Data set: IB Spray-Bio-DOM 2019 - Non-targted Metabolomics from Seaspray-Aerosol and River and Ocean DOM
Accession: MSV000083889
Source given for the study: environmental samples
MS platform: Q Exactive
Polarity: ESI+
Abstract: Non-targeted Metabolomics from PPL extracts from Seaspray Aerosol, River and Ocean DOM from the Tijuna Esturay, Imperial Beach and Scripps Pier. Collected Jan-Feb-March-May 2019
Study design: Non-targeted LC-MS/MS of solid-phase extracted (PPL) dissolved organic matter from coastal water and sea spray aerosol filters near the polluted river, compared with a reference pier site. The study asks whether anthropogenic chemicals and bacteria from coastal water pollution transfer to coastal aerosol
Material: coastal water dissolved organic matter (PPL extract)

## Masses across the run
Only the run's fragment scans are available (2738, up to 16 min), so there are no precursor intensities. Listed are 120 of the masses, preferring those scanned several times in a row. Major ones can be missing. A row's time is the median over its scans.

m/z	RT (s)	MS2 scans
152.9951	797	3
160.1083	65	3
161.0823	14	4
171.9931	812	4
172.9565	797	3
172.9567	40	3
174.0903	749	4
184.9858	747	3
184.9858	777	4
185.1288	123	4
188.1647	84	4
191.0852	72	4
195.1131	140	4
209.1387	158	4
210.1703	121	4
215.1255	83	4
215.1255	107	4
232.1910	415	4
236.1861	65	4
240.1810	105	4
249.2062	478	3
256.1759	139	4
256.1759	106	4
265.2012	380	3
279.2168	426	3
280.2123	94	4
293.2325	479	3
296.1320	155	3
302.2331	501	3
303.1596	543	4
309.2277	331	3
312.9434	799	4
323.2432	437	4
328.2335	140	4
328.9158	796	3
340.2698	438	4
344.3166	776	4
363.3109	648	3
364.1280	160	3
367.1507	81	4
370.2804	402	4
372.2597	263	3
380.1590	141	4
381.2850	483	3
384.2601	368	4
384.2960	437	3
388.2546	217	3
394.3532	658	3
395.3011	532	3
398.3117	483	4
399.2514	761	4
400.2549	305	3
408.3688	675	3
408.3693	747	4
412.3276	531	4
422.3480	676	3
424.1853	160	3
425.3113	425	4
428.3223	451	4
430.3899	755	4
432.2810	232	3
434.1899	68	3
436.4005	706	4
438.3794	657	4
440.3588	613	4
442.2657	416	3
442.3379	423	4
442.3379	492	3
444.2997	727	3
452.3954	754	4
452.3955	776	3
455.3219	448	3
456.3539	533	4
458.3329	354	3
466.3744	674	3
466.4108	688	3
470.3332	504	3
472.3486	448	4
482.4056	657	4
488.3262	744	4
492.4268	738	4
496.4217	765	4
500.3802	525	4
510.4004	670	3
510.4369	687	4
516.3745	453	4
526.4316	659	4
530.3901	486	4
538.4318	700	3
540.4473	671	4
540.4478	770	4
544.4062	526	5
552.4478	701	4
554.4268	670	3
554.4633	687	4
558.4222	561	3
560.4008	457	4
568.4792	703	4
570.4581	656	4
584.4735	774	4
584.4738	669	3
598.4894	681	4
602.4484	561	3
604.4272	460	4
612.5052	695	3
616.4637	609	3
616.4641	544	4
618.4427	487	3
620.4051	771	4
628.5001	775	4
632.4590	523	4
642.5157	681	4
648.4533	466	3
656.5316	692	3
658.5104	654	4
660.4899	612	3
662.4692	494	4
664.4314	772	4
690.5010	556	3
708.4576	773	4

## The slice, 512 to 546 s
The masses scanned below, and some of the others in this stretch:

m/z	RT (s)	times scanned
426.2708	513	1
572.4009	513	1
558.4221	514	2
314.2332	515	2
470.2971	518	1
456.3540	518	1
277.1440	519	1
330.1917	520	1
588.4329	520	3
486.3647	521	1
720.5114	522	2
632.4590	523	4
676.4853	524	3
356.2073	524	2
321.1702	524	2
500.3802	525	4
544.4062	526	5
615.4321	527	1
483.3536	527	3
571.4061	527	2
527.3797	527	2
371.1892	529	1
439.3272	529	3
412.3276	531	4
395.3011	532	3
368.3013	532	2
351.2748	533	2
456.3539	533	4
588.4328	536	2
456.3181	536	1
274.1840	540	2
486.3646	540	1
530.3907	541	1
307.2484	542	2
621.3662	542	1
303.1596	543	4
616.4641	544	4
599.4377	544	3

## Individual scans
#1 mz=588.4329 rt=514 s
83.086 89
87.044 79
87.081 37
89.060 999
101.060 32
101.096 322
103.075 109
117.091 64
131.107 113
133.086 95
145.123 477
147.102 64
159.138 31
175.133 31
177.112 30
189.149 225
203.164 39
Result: Ion C28H62NO11+, likely [M+NH4]+ of C28H58O11; structure open. Class: Organooxygen compounds.
Peaks:
83.086 C6H11+
87.044 C4H7O2+
89.060 C4H9O2+
101.096 C6H13O+
103.075 C5H11O2+
117.091 C6H13O2+
131.107 C7H15O2+
145.123 C8H17O2+
147.102 C7H15O3+
189.149 C10H21O3+
Structure candidates for C28H58O11 [M+NH4]+, most likely first:
CCCCOCCOCCOCCOCCOCCOCCOCCOCCOCCOCCOCCCC: 0.22
none of these: 0.78

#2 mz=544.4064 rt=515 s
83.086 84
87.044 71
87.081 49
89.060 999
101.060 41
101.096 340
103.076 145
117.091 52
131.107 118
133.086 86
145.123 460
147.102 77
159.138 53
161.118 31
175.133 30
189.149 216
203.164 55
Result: Ion C26H58NO10+, likely [M+NH4]+ of C26H54O10; structure open. Class: Organooxygen compounds. This scan alone may not settle the call.
Peaks:
83.086 C6H11+
87.044 C4H7O2+
87.081 C5H11O+
89.060 C4H9O2+
101.060 C5H9O2+
101.096 C6H13O+
103.076 C5H11O2+
117.091 C6H13O2+
131.107 C7H15O2+
145.123 C8H17O2+
147.102 C7H15O3+
159.138 C9H19O2+
189.149 C10H21O3+
203.164 C11H23O3+

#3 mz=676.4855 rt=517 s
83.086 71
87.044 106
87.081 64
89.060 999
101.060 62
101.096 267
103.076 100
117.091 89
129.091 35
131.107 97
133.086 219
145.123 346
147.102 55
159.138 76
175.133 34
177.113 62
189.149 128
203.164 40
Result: Ion C32H70NO13+, likely [M+NH4]+ of C32H66O13; structure open. Class: Organooxygen compounds.
Peaks:
83.086 C6H11+
87.044 C4H7O2+
87.081 C5H11O+
89.060 C4H9O2+
101.060 C5H9O2+
101.096 C6H13O+
103.076 C5H11O2+
117.091 C6H13O2+
131.107 C7H15O2+
145.123 C8H17O2+
147.102 C7H15O3+
159.138 C9H19O2+
177.113 C8H17O4+
189.149 C10H21O3+
Structure candidates for C32H66O13 [M+NH4]+, most likely first:
CCCCOCCOCCOCCOCCOCCOCCOCCOCCOCCOCCOCCOCCOCCCC: 0.23
none of these: 0.77

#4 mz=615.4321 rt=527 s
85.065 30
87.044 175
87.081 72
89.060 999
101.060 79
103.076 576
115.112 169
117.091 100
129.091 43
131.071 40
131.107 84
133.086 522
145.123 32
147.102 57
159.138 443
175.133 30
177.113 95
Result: Ion formula probably C30H63O12+.
Peaks:
87.044 C4H7O2+
87.081 C5H11O+
89.060 C4H9O2+
101.060 C5H9O2+
103.076 C5H11O2+
115.112 C7H15O+
117.091 C6H13O2+
129.091 C7H13O2+
131.107 C7H15O2+
147.102 C7H15O3+
159.138 C9H19O2+
177.113 C8H17O4+

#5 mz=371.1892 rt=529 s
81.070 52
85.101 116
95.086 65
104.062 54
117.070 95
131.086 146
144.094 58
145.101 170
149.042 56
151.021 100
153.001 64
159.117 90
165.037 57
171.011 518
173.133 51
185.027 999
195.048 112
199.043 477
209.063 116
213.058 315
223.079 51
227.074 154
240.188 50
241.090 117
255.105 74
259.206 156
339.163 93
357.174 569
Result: Ion C19H31O5S+, likely [M+H]+ of C19H30O5S; structure open. Class: Benzene and substituted derivatives.
Peaks:
81.070 C6H9+
85.101 C6H13+
95.086 C7H11+
117.070 C9H9+
131.086 C10H11+
145.101 C11H13+
149.042 C9H9S+
151.021 C8H7OS+
153.001 C7H5O2S+
159.117 C12H15+
165.037 C9H9OS+
171.011 C7H7O3S+
173.133 C13H17+ loss of C6H14O5S
185.027 C8H9O3S+ loss of C11H22O2
195.048 C10H11O2S+ loss of C9H20O3
199.043 C9H11O3S+ loss of C10H20O2
209.063 C11H13O2S+ loss of C8H18O3
213.058 C10H13O3S+ loss of C9H18O2
223.079 C12H15O2S+ loss of C7H16O3
227.074 C11H15O3S+ loss of C8H16O2
241.090 C12H17O3S+ loss of C7H14O2
255.105 C13H19O3S+ loss of C6H12O2
259.206 C18H27O+ loss of CH4O4S
339.163 C18H27O4S+ loss of CH4O
357.174 C18H29O5S+ loss of CH2

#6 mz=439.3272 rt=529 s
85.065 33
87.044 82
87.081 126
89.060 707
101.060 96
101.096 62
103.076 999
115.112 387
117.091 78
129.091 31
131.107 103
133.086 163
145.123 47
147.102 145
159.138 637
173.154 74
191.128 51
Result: Ion C22H47O8+, likely [M+H]+ of C22H46O8; structure open. Class: Organooxygen compounds.
Peaks:
87.044 C4H7O2+
87.081 C5H11O+
89.060 C4H9O2+
101.060 C5H9O2+
101.096 C6H13O+
103.076 C5H11O2+
115.112 C7H15O+
117.091 C6H13O2+
131.107 C7H15O2+
145.123 C8H17O2+
147.102 C7H15O3+
159.138 C9H19O2+
173.154 C10H21O2+
191.128 C9H19O4+
Structure candidates for C22H46O8 [M+H]+, most likely first:
CCCCOCCOCCOCCOCCOCCOCCOCCOCCCC: 0.10
none of these: 0.90

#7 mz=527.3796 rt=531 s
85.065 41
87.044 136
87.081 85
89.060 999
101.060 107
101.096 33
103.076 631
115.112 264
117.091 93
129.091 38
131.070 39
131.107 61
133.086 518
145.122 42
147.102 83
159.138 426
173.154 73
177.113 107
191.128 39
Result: This mass peaks at the same time as that of scan 2, and together they fit one molecule, C26H54O10, as [M+NH4]+ there and [M+H]+ here. So this ion is probably C26H55O10+.
Peaks:
85.065 C5H9O+
87.044 C4H7O2+
87.081 C5H11O+
89.060 C4H9O2+
101.060 C5H9O2+
103.076 C5H11O2+
115.112 C7H15O+
117.091 C6H13O2+
131.107 C7H15O2+
145.122 C8H17O2+
147.102 C7H15O3+
159.138 C9H19O2+
173.154 C10H21O2+
177.113 C8H17O4+

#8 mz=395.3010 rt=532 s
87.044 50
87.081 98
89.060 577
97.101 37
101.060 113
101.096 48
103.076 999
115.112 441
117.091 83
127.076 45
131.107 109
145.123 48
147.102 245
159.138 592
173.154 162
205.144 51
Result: Ion C20H43O7+, likely [M+H]+ of C20H42O7; structure open. Class: Organooxygen compounds.
Peaks:
87.044 C4H7O2+
87.081 C5H11O+
89.060 C4H9O2+
101.060 C5H9O2+
101.096 C6H13O+
103.076 C5H11O2+
115.112 C7H15O+
117.091 C6H13O2+
127.076 C7H11O2+
131.107 C7H15O2+
145.123 C8H17O2+
147.102 C7H15O3+
159.138 C9H19O2+
173.154 C10H21O2+
205.144 C10H21O4+ loss of C10H22O3

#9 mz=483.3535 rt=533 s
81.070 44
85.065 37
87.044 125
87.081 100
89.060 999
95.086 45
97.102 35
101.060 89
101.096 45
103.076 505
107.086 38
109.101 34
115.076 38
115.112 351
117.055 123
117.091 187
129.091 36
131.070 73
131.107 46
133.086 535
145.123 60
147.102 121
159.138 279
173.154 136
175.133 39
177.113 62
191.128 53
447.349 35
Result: Ion C24H51O9+, likely [M+H]+ of C24H50O9; structure open. Class: Organooxygen compounds.
Peaks:
81.070 C6H9+
87.044 C4H7O2+
87.081 C5H11O+
89.060 C4H9O2+
95.086 C7H11+
101.060 C5H9O2+
101.096 C6H13O+
103.076 C5H11O2+
115.112 C7H15O+
117.055 C5H9O3+
117.091 C6H13O2+
131.070 C6H11O3+
131.107 C7H15O2+
145.123 C8H17O2+
147.102 C7H15O3+
159.138 C9H19O2+
173.154 C10H21O2+
177.113 C8H17O4+
191.128 C9H19O4+

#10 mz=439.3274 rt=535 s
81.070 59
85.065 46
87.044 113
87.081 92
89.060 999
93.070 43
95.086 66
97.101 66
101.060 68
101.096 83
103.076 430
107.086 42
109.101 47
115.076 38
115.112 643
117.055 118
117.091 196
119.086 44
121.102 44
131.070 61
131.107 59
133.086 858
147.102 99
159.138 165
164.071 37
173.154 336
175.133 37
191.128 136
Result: Ion C22H47O8+, likely [M+H]+ of C22H46O8; structure open. Class: Organooxygen compounds.
Peaks:
81.070 C6H9+
85.065 C5H9O+
87.044 C4H7O2+
87.081 C5H11O+
89.060 C4H9O2+
93.070 C7H9+
95.086 C7H11+
97.101 C7H13+
101.060 C5H9O2+
101.096 C6H13O+
103.076 C5H11O2+
107.086 C8H11+
109.101 C8H13+
115.112 C7H15O+
117.055 C5H9O3+
117.091 C6H13O2+
119.086 C9H11+
121.102 C9H13+
131.070 C6H11O3+
131.107 C7H15O2+
147.102 C7H15O3+
159.138 C9H19O2+
173.154 C10H21O2+
191.128 C9H19O4+
Structure candidates for C22H46O8 [M+H]+, most likely first:
CCCCOCCOCCOCCOCCOCCOCCOCCOCCCC: 0.10
none of these: 0.90

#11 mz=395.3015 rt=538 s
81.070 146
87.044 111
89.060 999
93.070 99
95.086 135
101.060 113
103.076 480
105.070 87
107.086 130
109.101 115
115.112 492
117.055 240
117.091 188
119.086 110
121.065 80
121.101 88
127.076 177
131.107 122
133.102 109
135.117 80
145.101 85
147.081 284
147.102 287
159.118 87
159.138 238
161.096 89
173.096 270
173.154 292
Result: Ion C20H43O7+, likely [M+H]+ of C20H42O7; structure open. Class: Organooxygen compounds. This scan alone may not settle the call.
Peaks:
81.070 C6H9+
87.044 C4H7O2+
89.060 C4H9O2+
93.070 C7H9+
95.086 C7H11+
101.060 C5H9O2+
103.076 C5H11O2+
105.070 C8H9+
107.086 C8H11+
109.101 C8H13+
115.112 C7H15O+
117.055 C5H9O3+
117.091 C6H13O2+
119.086 C9H11+
121.065 C8H9O+
121.101 C9H13+
127.076 C7H11O2+
131.107 C7H15O2+
135.117 C10H15+
145.101 C11H13+
147.081 C10H11O+
147.102 C7H15O3+
159.118 C12H15+
159.138 C9H19O2+
161.096 C11H13O+
173.096 C12H13O+
173.154 C10H21O2+

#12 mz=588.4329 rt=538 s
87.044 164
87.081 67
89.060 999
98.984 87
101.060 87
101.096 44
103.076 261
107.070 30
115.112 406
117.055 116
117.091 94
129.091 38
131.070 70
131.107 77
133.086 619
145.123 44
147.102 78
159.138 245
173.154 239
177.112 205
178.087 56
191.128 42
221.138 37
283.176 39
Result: Ion C28H62NO11+, likely [M+NH4]+ of C28H58O11; structure open. Class: Organooxygen compounds.
Peaks:
87.044 C4H7O2+
87.081 C5H11O+
89.060 C4H9O2+
101.060 C5H9O2+
101.096 C6H13O+
103.076 C5H11O2+
115.112 C7H15O+
117.055 C5H9O3+
117.091 C6H13O2+
131.070 C6H11O3+
131.107 C7H15O2+
145.123 C8H17O2+
147.102 C7H15O3+
159.138 C9H19O2+
173.154 C10H21O2+
177.112 C8H17O4+
178.087 C10H12NO2+
191.128 C9H19O4+
Structure candidates for C28H58O11 [M+NH4]+, most likely first:
CCC(C)COCCOCCOCCOCCOCCOCCOCCOCCOCCOCCOC(C)C: 0.10
CCCCOCCOCCOCCOCCOCCOCCOCCOCCOCCOCCOCCCC: 0.05
none of these: 0.85

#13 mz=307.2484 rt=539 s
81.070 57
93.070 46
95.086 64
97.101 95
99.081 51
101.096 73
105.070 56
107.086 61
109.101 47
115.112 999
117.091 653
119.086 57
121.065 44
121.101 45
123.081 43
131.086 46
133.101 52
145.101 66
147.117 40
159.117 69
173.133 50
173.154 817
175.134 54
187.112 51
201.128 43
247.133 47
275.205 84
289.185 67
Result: Ion C16H35O5+, likely [M+H]+ of C16H34O5; structure open. Class: Organooxygen compounds.
Peaks:
81.070 C6H9+
93.070 C7H9+
95.086 C7H11+
97.101 C7H13+
99.081 C6H11O+
101.096 C6H13O+
105.070 C8H9+
107.086 C8H11+
109.101 C8H13+
115.112 C7H15O+ loss of C9H20O4
117.091 C6H13O2+ loss of C10H22O3
119.086 C9H11+
121.065 C8H9O+
121.101 C9H13+
123.081 C8H11O+
131.086 C10H11+
145.101 C11H13+
147.117 C11H15+
159.117 C12H15+
173.154 C10H21O2+ loss of C6H14O3
175.134 C9H19O3+ loss of C7H16O2

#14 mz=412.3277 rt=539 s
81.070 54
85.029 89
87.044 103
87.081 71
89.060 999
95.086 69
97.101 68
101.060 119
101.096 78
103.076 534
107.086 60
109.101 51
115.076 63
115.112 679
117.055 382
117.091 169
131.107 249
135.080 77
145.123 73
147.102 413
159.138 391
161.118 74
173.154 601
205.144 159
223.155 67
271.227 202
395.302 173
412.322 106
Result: Elutes with scan 8, and the two masses fit one molecule, C20H42O7, as [M+H]+ there and [M+NH4]+ here. So this ion is probably C20H46NO7+.
Peaks:
81.070 C6H9+
85.029 C4H5O2+
87.044 C4H7O2+
87.081 C5H11O+
89.060 C4H9O2+
95.086 C7H11+
97.101 C7H13+
101.060 C5H9O2+
101.096 C6H13O+
103.076 C5H11O2+
107.086 C8H11+
109.101 C8H13+
115.076 C6H11O2+
115.112 C7H15O+
117.055 C5H9O3+
117.091 C6H13O2+
131.107 C7H15O2+
135.080 C9H11O+
145.123 C8H17O2+
147.102 C7H15O3+
159.138 C9H19O2+
161.118 C8H17O3+
173.154 C10H21O2+
205.144 C10H21O4+
223.155 C10H23O5+ loss of C10H23NO2
395.302 C20H43O7+ loss of NH3
Structure candidates for C20H42O7 [M+NH4]+, most likely first:
CCCCOCC(C)OCC(C)OCC(C)OCC(C)OCCOCCO (in silico): 0.09
CCCCOCCCOCCCOCCCOCCCOCCOCCO (in silico): 0.04
none of these: 0.87

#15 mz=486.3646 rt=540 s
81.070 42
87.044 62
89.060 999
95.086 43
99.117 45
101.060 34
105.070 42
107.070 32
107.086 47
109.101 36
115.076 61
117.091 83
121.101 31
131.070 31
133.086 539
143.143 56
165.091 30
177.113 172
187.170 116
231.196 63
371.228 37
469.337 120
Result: Ion C23H52NO9+, likely [M+NH4]+ of C23H48O9; structure open. Class: Organooxygen compounds.
Peaks:
81.070 C6H9+
87.044 C4H7O2+
89.060 C4H9O2+
95.086 C7H11+
99.117 C7H15+
105.070 C8H9+
107.086 C8H11+
115.076 C6H11O2+
117.091 C6H13O2+
143.143 C9H19O+
177.113 C8H17O4+
187.170 C11H23O2+
231.196 C13H27O3+
469.337 C23H49O9+ loss of NH3
Structure candidates for C23H48O9 [M+NH4]+, most likely first:
CCCCCCCOCCOCCOCCOCCOCCOCCOCCOCCO: 0.26
CCC(C)CCCOCCOCCOCCOCCOCCOCCOCCOCCO: 0.04
none of these: 0.70

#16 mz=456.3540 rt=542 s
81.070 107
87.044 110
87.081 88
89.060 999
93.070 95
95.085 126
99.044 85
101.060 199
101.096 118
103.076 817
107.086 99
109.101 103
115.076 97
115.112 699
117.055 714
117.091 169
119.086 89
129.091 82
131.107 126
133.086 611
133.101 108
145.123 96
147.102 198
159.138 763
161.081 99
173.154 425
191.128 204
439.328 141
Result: This mass peaks at the same time as that of scan 6, and the two masses fit one molecule, C22H46O8, as [M+H]+ there and [M+NH4]+ here. So this ion is probably C22H50NO8+.
Peaks:
81.070 C6H9+
87.044 C4H7O2+
87.081 C5H11O+
89.060 C4H9O2+
93.070 C7H9+
95.085 C7H11+
99.044 C5H7O2+
101.060 C5H9O2+
101.096 C6H13O+
103.076 C5H11O2+
107.086 C8H11+
109.101 C8H13+
115.076 C6H11O2+
115.112 C7H15O+
117.055 C5H9O3+
117.091 C6H13O2+
119.086 C9H11+
129.091 C7H13O2+
131.107 C7H15O2+
145.123 C8H17O2+
147.102 C7H15O3+
159.138 C9H19O2+
161.081 C7H13O4+
173.154 C10H21O2+
191.128 C9H19O4+
439.328 C22H47O8+ loss of NH3

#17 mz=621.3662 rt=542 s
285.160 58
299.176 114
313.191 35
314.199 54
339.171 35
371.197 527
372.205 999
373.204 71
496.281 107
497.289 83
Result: Ion C35H49N4O6+, likely [M+H]+ of C35H48N4O6; structure open. Class: Tetrapyrroles and derivatives.
Peaks:
285.160 C17H21N2O2+
299.176 C18H23N2O2+
371.197 C21H27N2O4+
372.205 C21H28N2O4+•
496.281 C28H38N3O5+ loss of C7H11NO
Structure candidates for C35H48N4O6 [M+H]+, most likely first:
CCC1=C(C)C(Cc2[nH]c(C=C3N=C(CC4NC(=O)C(C)C4CC)C(C)=C3CCC(=O)OC)c(CCC(=O)OC)c2C)NC1=O (in silico): 0.18
none of these: 0.82

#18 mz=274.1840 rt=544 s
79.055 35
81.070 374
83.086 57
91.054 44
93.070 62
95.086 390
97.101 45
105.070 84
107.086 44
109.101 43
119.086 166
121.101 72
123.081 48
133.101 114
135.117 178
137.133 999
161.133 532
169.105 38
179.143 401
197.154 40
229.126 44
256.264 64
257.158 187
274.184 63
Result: Ion formula C14H28NO2S+; adduct and structure open.
Peaks:
81.070 C6H9+ loss of C8H19NO2S
83.086 C6H11+ loss of C8H17NO2S
91.054 C7H7+
93.070 C7H9+
95.086 C7H11+ loss of C7H17NO2S
97.101 C7H13+ loss of C7H15NO2S
105.070 C8H9+
107.086 C8H11+
109.101 C8H13+ loss of C6H15NO2S
119.086 C9H11+
121.101 C9H13+
123.081 C8H11O+
135.117 C10H15+
137.133 C10H17+ loss of C4H11NO2S
161.133 C12H17+
179.143 C12H19O+
197.154 C12H21O2+ loss of C2H7NS
229.126 C12H21O2S+ loss of C2H7N
257.158 C14H25O2S+ loss of NH3
274.184 C14H28NO2S+ precursor

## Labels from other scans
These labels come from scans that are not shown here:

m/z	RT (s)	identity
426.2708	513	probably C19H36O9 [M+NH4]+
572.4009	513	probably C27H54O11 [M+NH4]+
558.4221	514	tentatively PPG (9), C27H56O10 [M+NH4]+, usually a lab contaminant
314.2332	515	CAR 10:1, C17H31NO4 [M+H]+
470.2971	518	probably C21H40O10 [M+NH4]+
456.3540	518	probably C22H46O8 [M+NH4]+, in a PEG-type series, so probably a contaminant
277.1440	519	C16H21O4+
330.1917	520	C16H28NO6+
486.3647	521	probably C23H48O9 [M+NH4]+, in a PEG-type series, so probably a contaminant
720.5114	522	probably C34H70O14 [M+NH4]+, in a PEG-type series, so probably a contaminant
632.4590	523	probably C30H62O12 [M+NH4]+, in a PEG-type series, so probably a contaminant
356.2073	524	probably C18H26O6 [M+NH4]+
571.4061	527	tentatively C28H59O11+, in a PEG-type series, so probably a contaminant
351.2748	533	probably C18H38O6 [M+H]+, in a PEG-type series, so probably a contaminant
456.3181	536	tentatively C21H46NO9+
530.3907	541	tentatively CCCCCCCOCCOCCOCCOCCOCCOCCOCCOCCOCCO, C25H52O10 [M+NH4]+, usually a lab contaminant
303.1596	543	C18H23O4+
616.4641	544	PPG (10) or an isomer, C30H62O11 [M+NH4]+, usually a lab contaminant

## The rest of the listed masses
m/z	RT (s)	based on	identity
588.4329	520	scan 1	probably C28H58O11 [M+NH4]+, in a PEG-type series, so probably a contaminant
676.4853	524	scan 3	probably C32H66O13 [M+NH4]+, in a PEG-type series, so probably a contaminant
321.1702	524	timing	probably [M+H-H2O]+ of the molecule that gives 356.2073 (C18H26O6)
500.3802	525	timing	probably [M+NH4]+ of the molecule that gives 483.3536 (C24H50O9), in a PEG-type series, so probably a contaminant
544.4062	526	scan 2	probably C26H54O10 [M+NH4]+, in a PEG-type series, so probably a contaminant
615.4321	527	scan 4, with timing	probably [M+H]+ of the molecule that gives 632.4590 (C30H62O12), in a PEG-type series, so probably a contaminant
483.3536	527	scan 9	probably C24H50O9 [M+H]+, in a PEG-type series, so probably a contaminant
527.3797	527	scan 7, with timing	probably [M+H]+ of the molecule that gives 544.4062 (C26H54O10), in a PEG-type series, so probably a contaminant
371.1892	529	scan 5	probably C19H30O5S [M+H]+
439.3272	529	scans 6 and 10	probably C22H46O8 [M+H]+, in a PEG-type series, so probably a contaminant
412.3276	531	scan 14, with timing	probably [M+NH4]+ of the molecule that gives 395.3011 (C20H42O7), in a PEG-type series, so probably a contaminant
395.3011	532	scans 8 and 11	probably C20H42O7 [M+H]+, in a PEG-type series, so probably a contaminant
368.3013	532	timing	probably [M+NH4]+ of the molecule that gives 351.2748 (C18H38O6), in a PEG-type series, so probably a contaminant
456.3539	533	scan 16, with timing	probably [M+NH4]+ of the molecule that gives 439.3272 (C22H46O8), in a PEG-type series, so probably a contaminant
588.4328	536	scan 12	probably C28H58O11 [M+NH4]+, in a PEG-type series, so probably a contaminant
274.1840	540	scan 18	C14H28NO2S+
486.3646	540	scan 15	probably C23H48O9 [M+NH4]+, in a PEG-type series, so probably a contaminant
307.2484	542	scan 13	probably C16H34O5 [M+H]+, in a PEG-type series, so probably a contaminant
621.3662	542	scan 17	probably C35H48N4O6 [M+H]+
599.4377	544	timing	probably [M+H]+ of the molecule that gives 616.4641 (PPG (10) or an isomer), usually a lab contaminant

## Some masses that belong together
- At 523 s, 2 masses probably come from one molecule, C30H62O12, in a PEG-type series, so probably a contaminant: 632.4590 [M+NH4]+ and 615.4321 [M+H]+.
- At 524 s, 2 masses probably come from one molecule, C18H26O6: 356.2073 [M+NH4]+ and 321.1702 [M+H-H2O]+.
- At 526 s, 2 masses probably come from one molecule, C26H54O10, in a PEG-type series, so probably a contaminant: 544.4062 [M+NH4]+ and 527.3797 [M+H]+.
- At 527 s, 2 masses probably come from one molecule, C24H50O9, in a PEG-type series, so probably a contaminant: 483.3536 [M+H]+ and 500.3802 [M+NH4]+.
- At 529 s, 2 masses probably come from one molecule, C22H46O8, in a PEG-type series, so probably a contaminant: 439.3272 [M+H]+ and 456.3539 [M+NH4]+.
- At 532 s, 2 masses probably come from one molecule, C20H42O7, in a PEG-type series, so probably a contaminant: 395.3011 [M+H]+ and 412.3276 [M+NH4]+.
- At 533 s, 2 masses probably come from one molecule, C18H38O6, in a PEG-type series, so probably a contaminant: 351.2748 [M+H]+ and 368.3013 [M+NH4]+.
- At 544 s, 2 masses probably come from one molecule, PPG (10) or an isomer (C30H62O11), usually a lab contaminant: 616.4641 [M+NH4]+ and 599.4377 [M+H]+.